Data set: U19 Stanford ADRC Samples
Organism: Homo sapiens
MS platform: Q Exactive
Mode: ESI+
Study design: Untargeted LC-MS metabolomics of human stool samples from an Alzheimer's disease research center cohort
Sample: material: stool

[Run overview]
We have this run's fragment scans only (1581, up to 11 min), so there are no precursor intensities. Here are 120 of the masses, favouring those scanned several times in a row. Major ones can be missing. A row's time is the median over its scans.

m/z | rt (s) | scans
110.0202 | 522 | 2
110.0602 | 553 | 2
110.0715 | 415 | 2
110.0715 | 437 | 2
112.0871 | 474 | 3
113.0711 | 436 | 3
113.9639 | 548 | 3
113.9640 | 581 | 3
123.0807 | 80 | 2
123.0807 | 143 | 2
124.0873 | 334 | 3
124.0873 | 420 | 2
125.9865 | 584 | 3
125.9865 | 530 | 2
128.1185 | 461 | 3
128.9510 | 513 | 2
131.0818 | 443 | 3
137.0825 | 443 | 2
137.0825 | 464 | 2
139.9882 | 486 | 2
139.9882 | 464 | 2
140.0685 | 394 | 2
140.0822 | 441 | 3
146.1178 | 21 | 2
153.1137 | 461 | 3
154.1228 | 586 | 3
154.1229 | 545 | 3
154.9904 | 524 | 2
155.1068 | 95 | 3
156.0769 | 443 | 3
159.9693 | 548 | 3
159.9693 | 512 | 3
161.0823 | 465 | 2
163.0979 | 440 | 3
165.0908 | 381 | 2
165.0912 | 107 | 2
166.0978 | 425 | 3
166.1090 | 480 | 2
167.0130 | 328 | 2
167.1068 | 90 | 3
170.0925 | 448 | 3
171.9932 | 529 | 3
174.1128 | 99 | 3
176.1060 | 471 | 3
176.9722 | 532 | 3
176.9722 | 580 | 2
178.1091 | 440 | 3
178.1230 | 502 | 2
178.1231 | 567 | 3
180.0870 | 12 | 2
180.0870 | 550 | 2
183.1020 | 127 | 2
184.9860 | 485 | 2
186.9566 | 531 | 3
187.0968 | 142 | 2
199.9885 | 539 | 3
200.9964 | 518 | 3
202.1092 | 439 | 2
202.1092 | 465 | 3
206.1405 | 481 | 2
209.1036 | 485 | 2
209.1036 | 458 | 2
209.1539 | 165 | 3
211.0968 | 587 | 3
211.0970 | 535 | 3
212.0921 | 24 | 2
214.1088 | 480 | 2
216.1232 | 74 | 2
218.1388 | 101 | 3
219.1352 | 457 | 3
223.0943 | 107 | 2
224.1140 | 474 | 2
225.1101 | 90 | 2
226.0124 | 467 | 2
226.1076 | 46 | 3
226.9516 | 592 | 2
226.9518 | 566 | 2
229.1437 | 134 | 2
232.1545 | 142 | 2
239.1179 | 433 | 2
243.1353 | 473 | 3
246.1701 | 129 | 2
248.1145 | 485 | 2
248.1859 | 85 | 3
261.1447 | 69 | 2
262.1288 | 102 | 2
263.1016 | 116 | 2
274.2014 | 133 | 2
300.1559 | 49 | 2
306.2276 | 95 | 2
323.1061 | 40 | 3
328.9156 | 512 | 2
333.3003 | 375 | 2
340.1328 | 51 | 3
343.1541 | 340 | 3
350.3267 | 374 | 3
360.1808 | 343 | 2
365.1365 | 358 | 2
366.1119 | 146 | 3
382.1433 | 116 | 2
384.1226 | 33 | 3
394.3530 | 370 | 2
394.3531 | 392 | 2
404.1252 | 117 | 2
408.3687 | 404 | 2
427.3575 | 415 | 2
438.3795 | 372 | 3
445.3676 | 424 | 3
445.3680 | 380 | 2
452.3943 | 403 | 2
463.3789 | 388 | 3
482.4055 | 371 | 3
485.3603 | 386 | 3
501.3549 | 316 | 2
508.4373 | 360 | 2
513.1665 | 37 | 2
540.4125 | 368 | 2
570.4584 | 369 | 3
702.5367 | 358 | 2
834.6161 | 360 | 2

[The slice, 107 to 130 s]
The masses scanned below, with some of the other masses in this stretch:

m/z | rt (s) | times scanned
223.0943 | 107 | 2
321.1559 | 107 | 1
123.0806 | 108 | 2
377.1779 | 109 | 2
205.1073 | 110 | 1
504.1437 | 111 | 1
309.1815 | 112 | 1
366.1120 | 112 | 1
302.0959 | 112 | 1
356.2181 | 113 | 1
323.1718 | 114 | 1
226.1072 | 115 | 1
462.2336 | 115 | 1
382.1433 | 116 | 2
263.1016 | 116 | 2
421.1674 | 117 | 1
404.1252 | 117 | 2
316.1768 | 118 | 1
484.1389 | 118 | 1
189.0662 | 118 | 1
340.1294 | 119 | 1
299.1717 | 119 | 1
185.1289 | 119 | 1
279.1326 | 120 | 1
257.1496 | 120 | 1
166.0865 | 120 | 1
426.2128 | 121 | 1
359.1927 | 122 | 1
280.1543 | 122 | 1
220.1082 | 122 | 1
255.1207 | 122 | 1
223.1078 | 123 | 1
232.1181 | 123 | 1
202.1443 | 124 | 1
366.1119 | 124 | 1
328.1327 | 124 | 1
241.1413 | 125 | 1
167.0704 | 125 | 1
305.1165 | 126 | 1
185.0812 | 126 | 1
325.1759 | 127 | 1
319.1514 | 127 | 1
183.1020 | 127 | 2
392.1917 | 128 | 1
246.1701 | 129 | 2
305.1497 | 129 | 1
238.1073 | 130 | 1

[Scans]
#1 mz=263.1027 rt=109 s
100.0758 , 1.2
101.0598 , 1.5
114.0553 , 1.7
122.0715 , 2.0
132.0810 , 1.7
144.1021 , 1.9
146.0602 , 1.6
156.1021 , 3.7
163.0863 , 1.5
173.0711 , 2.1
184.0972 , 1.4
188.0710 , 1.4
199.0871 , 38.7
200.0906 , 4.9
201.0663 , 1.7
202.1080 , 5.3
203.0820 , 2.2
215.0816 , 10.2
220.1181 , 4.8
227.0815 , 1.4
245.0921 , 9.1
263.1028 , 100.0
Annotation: Ion C13H15N2O4+, likely [M+H]+ of C13H14N2O4; structure open. Confidence 0.84.
Annotated peaks: 114.0553 C5H8NO2+ | 132.0810 C9H10N+ | 146.0602 C9H8NO+ | 173.0711 C10H9N2O+ | 199.0871 C12H11N2O+ | 201.0663 C11H9N2O2+ | 203.0820 C11H11N2O2+ | 215.0816 C12H11N2O2+ | 245.0921 C13H13N2O3+ | 263.1028 C13H15N2O4+ (precursor)
Candidates for C13H14N2O4 [M+H]+, with the chance of each: Dichotocejpin C, CN1C(=O)C2(O)Cc3ccccc3N2C(=O)C1CO, p=7% | 9-amino-1,2,3,4-tetrahydroacridine-1,2,3,4-tetrol, Nc1c2c(nc3ccccc13)C(O)C(O)C(O)C2O, p=5% | not listed, p=88%

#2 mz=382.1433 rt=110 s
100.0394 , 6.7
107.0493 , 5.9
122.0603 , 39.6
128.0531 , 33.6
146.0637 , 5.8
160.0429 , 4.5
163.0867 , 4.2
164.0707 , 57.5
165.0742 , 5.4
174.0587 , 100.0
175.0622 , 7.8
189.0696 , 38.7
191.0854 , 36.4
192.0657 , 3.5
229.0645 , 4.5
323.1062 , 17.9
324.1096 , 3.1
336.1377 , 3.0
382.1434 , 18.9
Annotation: Ion C17H24N3O5S+, likely [M+H]+ of C17H23N3O5S; structure open. Confidence 0.99.
Annotated peaks: 100.0394 C4H6NO2+ | 107.0493 C7H7O+ | 122.0603 C7H8NO+ | 128.0531 C6H10NS+ | 146.0637 C6H12NOS+ | 160.0429 C6H10NO2S+ | 163.0867 C9H11N2O+ | 164.0707 C9H10NO2+ | 174.0587 C7H12NO2S+ | 229.0645 C9H13N2O3S+ | 323.1062 C15H19N2O4S+ | 382.1434 C17H24N3O5S+ (precursor)
Candidates for C17H23N3O5S [M+H]+, with the chance of each: CC(=O)NC(C(=O)NCC1NC(C(=O)O)C(C)(C)S1)c1ccc(O)cc1 (in silico), p=16% | not listed, p=84%

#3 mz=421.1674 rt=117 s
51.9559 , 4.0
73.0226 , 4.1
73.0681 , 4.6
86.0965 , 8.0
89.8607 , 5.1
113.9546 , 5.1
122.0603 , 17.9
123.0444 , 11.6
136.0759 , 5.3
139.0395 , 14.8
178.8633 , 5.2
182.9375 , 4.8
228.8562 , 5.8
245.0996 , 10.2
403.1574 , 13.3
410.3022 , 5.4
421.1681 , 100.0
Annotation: Losses from the precursor: H2O to 403.1574. By mass alone: 139.0395 C7H7O3+, 136.0759 C8H10NO+, 123.0444 C7H7O2+, 122.0603 C7H8NO+, 86.0965 C5H12N+. Often a marker: 136.0759 (tyrosine immonium), 86.0965 (leucine or isoleucine immonium); isomers are possible.

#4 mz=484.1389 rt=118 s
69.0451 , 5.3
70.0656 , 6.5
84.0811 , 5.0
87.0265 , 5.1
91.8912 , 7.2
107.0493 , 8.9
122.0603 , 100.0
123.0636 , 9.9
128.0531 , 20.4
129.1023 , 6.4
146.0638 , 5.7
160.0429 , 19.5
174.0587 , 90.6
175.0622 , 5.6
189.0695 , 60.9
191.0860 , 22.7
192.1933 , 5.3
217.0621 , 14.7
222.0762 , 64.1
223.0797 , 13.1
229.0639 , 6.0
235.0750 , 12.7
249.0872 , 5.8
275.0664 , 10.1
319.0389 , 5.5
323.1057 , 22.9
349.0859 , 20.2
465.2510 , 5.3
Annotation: By mass alone: 129.1023 C6H13N2O+, 122.0603 C7H8NO+, 107.0493 C7H7O+, 84.0811 C5H10N+, 70.0656 C4H8N+, 69.0451 C3H5N2+. Tentative formulas, best first: C20H26N3O9S+ 0.36.

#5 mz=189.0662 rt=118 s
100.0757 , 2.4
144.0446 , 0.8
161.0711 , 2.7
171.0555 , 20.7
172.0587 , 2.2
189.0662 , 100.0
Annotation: The ion is C10H9N2O2+. Confidence 0.99.
Annotated peaks: 161.0711 C9H9N2O+ | 171.0555 C10H7N2O+ | 189.0662 C10H9N2O2+ (precursor)

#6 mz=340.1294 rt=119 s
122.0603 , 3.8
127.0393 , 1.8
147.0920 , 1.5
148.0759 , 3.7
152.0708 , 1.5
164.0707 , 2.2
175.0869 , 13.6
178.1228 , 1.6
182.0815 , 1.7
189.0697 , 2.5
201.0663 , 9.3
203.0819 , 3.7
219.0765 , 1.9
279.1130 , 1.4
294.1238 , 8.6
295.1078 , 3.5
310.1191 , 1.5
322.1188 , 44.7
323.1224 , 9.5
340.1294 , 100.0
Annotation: Ion C18H18N3O4+, likely [M+H]+ of C18H17N3O4; structure open. Confidence 0.87.
Annotated peaks: 122.0603 C7H8NO+ | 148.0759 C9H10NO+ | 164.0707 C9H10NO2+ | 175.0869 C10H11N2O+ | 189.0697 C15H9+ | 201.0663 C11H9N2O2+ | 203.0819 C11H11N2O2+ | 219.0765 C11H11N2O3+ | 294.1238 C17H16N3O2+ | 295.1078 C17H15N2O3+ | 322.1188 C18H16N3O3+ | 340.1294 C18H18N3O4+ (precursor)

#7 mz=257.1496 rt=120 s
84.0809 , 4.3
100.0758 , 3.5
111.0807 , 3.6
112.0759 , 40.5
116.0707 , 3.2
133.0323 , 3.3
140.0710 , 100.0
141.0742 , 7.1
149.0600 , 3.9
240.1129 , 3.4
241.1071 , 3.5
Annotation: The ion is C12H21N2O4+. Confidence 1.00.
Annotated peaks: 84.0809 C5H10N+ | 112.0759 C6H10NO+ | 140.0710 C7H10NO2+

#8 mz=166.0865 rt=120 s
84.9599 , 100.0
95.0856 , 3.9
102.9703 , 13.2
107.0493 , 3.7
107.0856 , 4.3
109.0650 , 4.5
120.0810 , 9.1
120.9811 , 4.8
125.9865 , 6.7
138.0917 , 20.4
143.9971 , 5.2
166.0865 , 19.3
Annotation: The ion is C9H12NO2+. Much of the strong signal is not assigned to this ion.

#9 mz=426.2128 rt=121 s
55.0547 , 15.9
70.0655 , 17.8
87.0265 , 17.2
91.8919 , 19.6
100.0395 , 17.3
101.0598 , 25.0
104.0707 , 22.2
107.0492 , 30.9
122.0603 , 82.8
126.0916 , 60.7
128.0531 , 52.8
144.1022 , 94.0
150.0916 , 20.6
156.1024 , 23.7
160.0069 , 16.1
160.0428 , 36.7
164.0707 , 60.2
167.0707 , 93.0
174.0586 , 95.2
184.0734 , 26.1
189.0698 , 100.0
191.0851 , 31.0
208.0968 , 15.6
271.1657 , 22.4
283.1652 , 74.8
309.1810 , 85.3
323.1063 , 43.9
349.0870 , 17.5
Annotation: Best ion formula, uncertain: C21H32NO8+. A better scan would help confirm this. Confidence 0.77.
Annotated peaks: 55.0547 C4H7+ | 70.0655 C4H8N+ | 100.0395 C4H6NO2+ | 101.0598 C5H9O2+ | 104.0707 C4H10NO2+ | 107.0492 C7H7O+ | 122.0603 C7H8NO+ | 126.0916 C7H12NO+ | 144.1022 C7H14NO2+ | 150.0916 C9H12NO+ | 156.1024 C8H14NO2+ | 164.0707 C9H10NO2+ | 167.0707 C9H11O3+ | 189.0698 C15H9+ | 191.0851 C15H11+ | 208.0968 C11H14NO3+

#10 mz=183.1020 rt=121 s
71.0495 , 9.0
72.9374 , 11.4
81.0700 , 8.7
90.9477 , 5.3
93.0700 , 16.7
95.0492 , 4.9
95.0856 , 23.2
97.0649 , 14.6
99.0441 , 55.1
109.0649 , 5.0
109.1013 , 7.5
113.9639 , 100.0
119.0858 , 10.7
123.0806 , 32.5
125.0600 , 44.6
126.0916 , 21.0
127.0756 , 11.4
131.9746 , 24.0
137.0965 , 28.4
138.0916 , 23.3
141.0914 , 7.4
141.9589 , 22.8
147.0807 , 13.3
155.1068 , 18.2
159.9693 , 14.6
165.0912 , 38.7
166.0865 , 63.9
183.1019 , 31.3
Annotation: Ion C10H15O3+, likely [M+H]+ of C10H14O3; structure open. A better scan would help confirm this. Confidence 0.79.
Annotated peaks: 71.0495 C4H7O+ | 81.0700 C6H9+ | 93.0700 C7H9+ | 95.0492 C6H7O+ | 95.0856 C7H11+ | 97.0649 C6H9O+ | 99.0441 C5H7O2+ | 109.0649 C7H9O+ | 109.1013 C8H13+ | 119.0858 C9H11+ | 123.0806 C8H11O+ | 125.0600 C7H9O2+ | 127.0756 C7H11O2+ | 137.0965 C9H13O+ | 141.0914 C8H13O2+ | 147.0807 C10H11O+ | 155.1068 C9H15O2+ | 165.0912 C10H13O2+ | 183.1019 C10H15O3+ (precursor)

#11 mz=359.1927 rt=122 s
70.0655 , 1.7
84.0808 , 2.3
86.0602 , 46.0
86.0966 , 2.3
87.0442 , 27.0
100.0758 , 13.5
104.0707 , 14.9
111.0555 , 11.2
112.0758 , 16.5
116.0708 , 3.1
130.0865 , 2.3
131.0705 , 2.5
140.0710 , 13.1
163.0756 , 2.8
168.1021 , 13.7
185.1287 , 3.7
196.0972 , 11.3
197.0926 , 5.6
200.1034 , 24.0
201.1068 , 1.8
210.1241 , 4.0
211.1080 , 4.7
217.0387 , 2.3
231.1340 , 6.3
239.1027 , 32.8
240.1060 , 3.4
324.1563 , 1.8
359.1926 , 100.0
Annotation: Tentative formulas, best first: C15H27N4O6+ 0.54. If right, neutral C15H26N4O6, [M+H]+. If C15H27N4O6+: assigned product ions: 239.1027 C11H15N2O4+, 231.1340 C10H19N2O4+, 211.1080 C10H15N2O3+, 210.1241 C10H16N3O2+, 200.1034 C8H14N3O3+, 197.0926 C9H13N2O3+, 196.0972 C10H14NO3+, 185.1287 C9H17N2O2+, 168.1021 C9H14NO2+, 163.0756 C10H11O2+, 140.0710 C7H10NO2+, 131.0705 C6H11O3+, 130.0865 C6H12NO2+, 116.0708 C5H10NO2+, 112.0758 C6H10NO+, 111.0555 C5H7N2O+, 104.0707 C4H10NO2+, 100.0758 C5H10NO+, 87.0442 C4H7O2+, 86.0966 C5H12N+, 86.0602 C4H8NO+, 84.0808 C5H10N+.

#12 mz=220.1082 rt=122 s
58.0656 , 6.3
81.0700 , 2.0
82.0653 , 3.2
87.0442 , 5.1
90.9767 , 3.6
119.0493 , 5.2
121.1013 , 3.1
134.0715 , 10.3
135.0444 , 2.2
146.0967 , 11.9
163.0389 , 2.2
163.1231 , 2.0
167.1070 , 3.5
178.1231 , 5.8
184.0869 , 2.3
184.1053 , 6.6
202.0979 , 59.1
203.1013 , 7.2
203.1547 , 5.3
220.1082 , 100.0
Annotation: Best ion formula, uncertain: C11H14N3O2+. A better scan would help confirm this. Confidence 0.82.
Annotated peaks: 58.0656 C3H8N+ | 82.0653 C5H8N+ | 87.0442 C4H7O2+ | 119.0493 C8H7O+ | 121.1013 C9H13+ | 134.0715 C7H8N3+ | 146.0967 C10H12N+ | 202.0979 C11H12N3O+ | 220.1082 C11H14N3O2+ (precursor)

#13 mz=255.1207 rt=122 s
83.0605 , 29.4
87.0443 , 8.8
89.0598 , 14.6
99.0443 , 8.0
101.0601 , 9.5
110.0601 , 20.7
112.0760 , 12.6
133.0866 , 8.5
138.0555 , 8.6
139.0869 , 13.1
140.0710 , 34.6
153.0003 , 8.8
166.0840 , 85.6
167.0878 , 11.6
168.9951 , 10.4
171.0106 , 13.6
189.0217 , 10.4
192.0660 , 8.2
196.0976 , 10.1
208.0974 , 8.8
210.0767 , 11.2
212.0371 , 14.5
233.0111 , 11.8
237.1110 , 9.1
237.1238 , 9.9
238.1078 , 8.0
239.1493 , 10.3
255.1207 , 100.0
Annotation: Best ion formula, uncertain: C11H20NaO5+. This spectrum alone may not be enough to confirm it.

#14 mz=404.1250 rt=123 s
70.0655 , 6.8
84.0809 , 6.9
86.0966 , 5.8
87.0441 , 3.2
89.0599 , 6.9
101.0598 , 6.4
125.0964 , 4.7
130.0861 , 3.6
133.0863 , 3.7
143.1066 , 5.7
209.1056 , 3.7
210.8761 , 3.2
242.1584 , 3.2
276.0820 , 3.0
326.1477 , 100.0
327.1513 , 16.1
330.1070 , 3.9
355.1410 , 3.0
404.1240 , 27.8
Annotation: This mass peaks at the same time as that of scan 2, and together they fit one molecule, C17H23N3O5S, as [M+H]+ there and [M+Na]+ here. That would make the ion C17H23N3NaO5S+.
Annotated peaks: 70.0655 C4H8N+ | 84.0809 C5H10N+ | 86.0966 C5H12N+ | 101.0598 C5H9O2+ | 125.0964 C8H13O+ | 143.1066 C8H15O2+ | 326.1477 C16H21N3NaO3+ | 404.1240 C17H23N3NaO5S+ (precursor)

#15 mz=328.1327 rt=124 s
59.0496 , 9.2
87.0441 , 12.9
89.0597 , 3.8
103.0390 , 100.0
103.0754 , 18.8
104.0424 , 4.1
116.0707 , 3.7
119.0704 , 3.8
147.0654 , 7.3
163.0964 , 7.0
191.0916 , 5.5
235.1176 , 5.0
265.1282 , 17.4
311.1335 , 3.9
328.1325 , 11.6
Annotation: By mass alone: 103.0754 C5H11O2+, 103.0390 C4H7O3+, 87.0441 C4H7O2+, 59.0496 C3H7O+. Tentative formulas, best first: C14H22N3O4S+ 0.18.

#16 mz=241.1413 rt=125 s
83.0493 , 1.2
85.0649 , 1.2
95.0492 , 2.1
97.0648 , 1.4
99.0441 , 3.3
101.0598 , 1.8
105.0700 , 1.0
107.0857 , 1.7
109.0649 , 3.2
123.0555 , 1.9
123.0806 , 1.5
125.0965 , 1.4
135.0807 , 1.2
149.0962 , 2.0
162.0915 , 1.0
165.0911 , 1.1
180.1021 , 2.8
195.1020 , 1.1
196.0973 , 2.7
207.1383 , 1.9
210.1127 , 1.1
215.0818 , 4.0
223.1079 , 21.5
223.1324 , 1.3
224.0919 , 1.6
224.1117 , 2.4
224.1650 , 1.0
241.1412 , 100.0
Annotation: By mass alone: 101.0598 C5H9O2+, 85.0649 C5H9O+.

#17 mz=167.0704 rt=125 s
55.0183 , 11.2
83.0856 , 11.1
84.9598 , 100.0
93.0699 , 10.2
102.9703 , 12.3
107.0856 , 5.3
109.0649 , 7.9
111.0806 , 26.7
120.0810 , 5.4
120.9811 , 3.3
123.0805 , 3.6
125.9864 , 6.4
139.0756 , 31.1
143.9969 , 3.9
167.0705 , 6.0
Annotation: The ion is C9H11O3+. Much of the strong signal is not assigned to this ion.

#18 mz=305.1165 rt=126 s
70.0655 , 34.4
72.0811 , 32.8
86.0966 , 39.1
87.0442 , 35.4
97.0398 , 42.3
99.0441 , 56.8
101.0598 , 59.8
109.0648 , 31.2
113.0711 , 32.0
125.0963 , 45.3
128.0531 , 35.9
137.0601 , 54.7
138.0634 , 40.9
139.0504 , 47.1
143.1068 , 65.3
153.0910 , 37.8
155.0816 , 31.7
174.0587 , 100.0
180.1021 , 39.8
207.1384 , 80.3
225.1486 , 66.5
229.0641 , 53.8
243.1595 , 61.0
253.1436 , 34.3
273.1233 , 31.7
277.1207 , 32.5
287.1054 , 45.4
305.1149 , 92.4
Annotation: Losses from the precursor: H2O to 287.1054, CO to 277.1207. By mass alone: 155.0816 C7H11N2O2+, 143.1068 C8H15O2+, 139.0504 C6H7N2O2+, 125.0963 C8H13O+, 113.0711 C5H9N2O+, 109.0648 C7H9O+, 101.0598 C5H9O2+, 99.0441 C5H7O2+, 97.0398 C4H5N2O+, 87.0442 C4H7O2+, 86.0966 C5H12N+, 72.0811 C4H10N+, 70.0655 C4H8N+. Often a marker: 86.0966 (leucine or isoleucine immonium), 70.0655 (proline immonium); isomers are possible.

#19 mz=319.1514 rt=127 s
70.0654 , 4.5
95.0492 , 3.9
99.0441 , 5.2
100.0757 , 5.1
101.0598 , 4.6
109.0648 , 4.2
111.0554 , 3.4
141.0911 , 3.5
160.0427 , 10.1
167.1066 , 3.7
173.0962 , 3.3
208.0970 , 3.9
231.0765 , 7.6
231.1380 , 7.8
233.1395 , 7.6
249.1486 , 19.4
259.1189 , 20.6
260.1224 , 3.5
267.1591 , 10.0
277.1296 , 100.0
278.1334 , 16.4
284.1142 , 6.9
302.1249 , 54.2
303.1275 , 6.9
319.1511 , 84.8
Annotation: Best ion formula, uncertain: C14H19N6O3+. A better scan would help confirm this. Confidence 0.74.
Annotated peaks: 70.0654 C4H8N+ | 99.0441 C5H7O2+ | 100.0757 C5H10NO+ | 101.0598 C5H9O2+ | 109.0648 C7H9O+ | 231.0765 C12H11N2O3+ | 233.1395 C12H17N4O+ | 249.1486 C13H19N3O2+• | 259.1189 C13H15N4O2+ | 277.1296 C13H17N4O3+ | 284.1142 C14H14N5O2+ | 302.1249 C14H16N5O3+ | 319.1511 C14H19N6O3+ (precursor)

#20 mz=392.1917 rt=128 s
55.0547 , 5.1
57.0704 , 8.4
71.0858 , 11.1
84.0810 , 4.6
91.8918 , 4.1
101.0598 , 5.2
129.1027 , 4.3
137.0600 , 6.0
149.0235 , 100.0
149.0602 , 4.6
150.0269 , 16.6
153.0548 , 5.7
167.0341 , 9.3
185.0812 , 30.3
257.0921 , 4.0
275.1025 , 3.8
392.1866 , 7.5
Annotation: Best ion formula, uncertain: C17H30NO9+. Confidence 0.60.
Annotated peaks: 55.0547 C4H7+ | 57.0704 C4H9+ | 71.0858 C5H11+ | 101.0598 C5H9O2+ | 137.0600 C8H9O2+ | 149.0235 C8H5O3+ | 149.0602 C9H9O2+ | 153.0548 C8H9O3+ | 167.0341 C8H7O4+ | 185.0812 C9H13O4+

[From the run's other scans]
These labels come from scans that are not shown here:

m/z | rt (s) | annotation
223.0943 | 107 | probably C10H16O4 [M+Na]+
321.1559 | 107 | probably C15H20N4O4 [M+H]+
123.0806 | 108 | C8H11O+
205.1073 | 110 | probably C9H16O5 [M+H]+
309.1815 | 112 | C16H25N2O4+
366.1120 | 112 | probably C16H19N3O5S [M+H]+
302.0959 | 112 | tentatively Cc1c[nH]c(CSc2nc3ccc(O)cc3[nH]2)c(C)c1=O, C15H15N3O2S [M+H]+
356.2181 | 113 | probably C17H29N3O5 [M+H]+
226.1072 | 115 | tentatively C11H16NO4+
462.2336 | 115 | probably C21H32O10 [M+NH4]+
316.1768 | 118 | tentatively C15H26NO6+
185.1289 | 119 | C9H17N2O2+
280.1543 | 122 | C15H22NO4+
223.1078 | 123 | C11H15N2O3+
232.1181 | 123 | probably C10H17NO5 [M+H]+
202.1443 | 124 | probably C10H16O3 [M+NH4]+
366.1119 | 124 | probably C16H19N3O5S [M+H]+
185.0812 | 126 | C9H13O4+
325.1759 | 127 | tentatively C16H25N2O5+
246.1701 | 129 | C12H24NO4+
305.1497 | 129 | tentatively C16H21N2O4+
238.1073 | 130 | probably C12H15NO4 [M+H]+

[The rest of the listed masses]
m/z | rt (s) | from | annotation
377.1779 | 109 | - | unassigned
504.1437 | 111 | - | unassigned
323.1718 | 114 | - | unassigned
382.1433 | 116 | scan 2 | probably C17H23N3O5S [M+H]+
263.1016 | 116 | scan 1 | probably C13H14N2O4 [M+H]+
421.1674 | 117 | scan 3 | unassigned
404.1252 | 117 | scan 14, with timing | probably [M+Na]+ of the molecule that gives 382.1433 (C17H23N3O5S)
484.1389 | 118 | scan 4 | unassigned
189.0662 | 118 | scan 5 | C10H9N2O2+
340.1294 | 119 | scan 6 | probably C18H17N3O4 [M+H]+
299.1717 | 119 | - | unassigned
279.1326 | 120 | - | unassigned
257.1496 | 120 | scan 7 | C12H21N2O4+
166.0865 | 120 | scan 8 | probably C9H12NO2+ (the spectrum may be mixed)
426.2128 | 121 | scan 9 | tentatively C21H32NO8+
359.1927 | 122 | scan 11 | unassigned
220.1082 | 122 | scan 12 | tentatively C11H14N3O2+
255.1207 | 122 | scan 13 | tentatively C11H20NaO5+
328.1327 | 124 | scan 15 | unassigned
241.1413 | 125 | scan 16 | unassigned
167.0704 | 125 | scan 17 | probably C9H11O3+ (the spectrum may be mixed)
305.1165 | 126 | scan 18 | unassigned
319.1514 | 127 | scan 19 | tentatively C14H19N6O3+
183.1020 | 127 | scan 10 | probably C10H14O3 [M+H]+
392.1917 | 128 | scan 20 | tentatively C17H30NO9+

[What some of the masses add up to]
- At 116 s, 2 masses probably come from one molecule, C17H23N3O5S: 382.1433 [M+H]+ and 404.1252 [M+Na]+.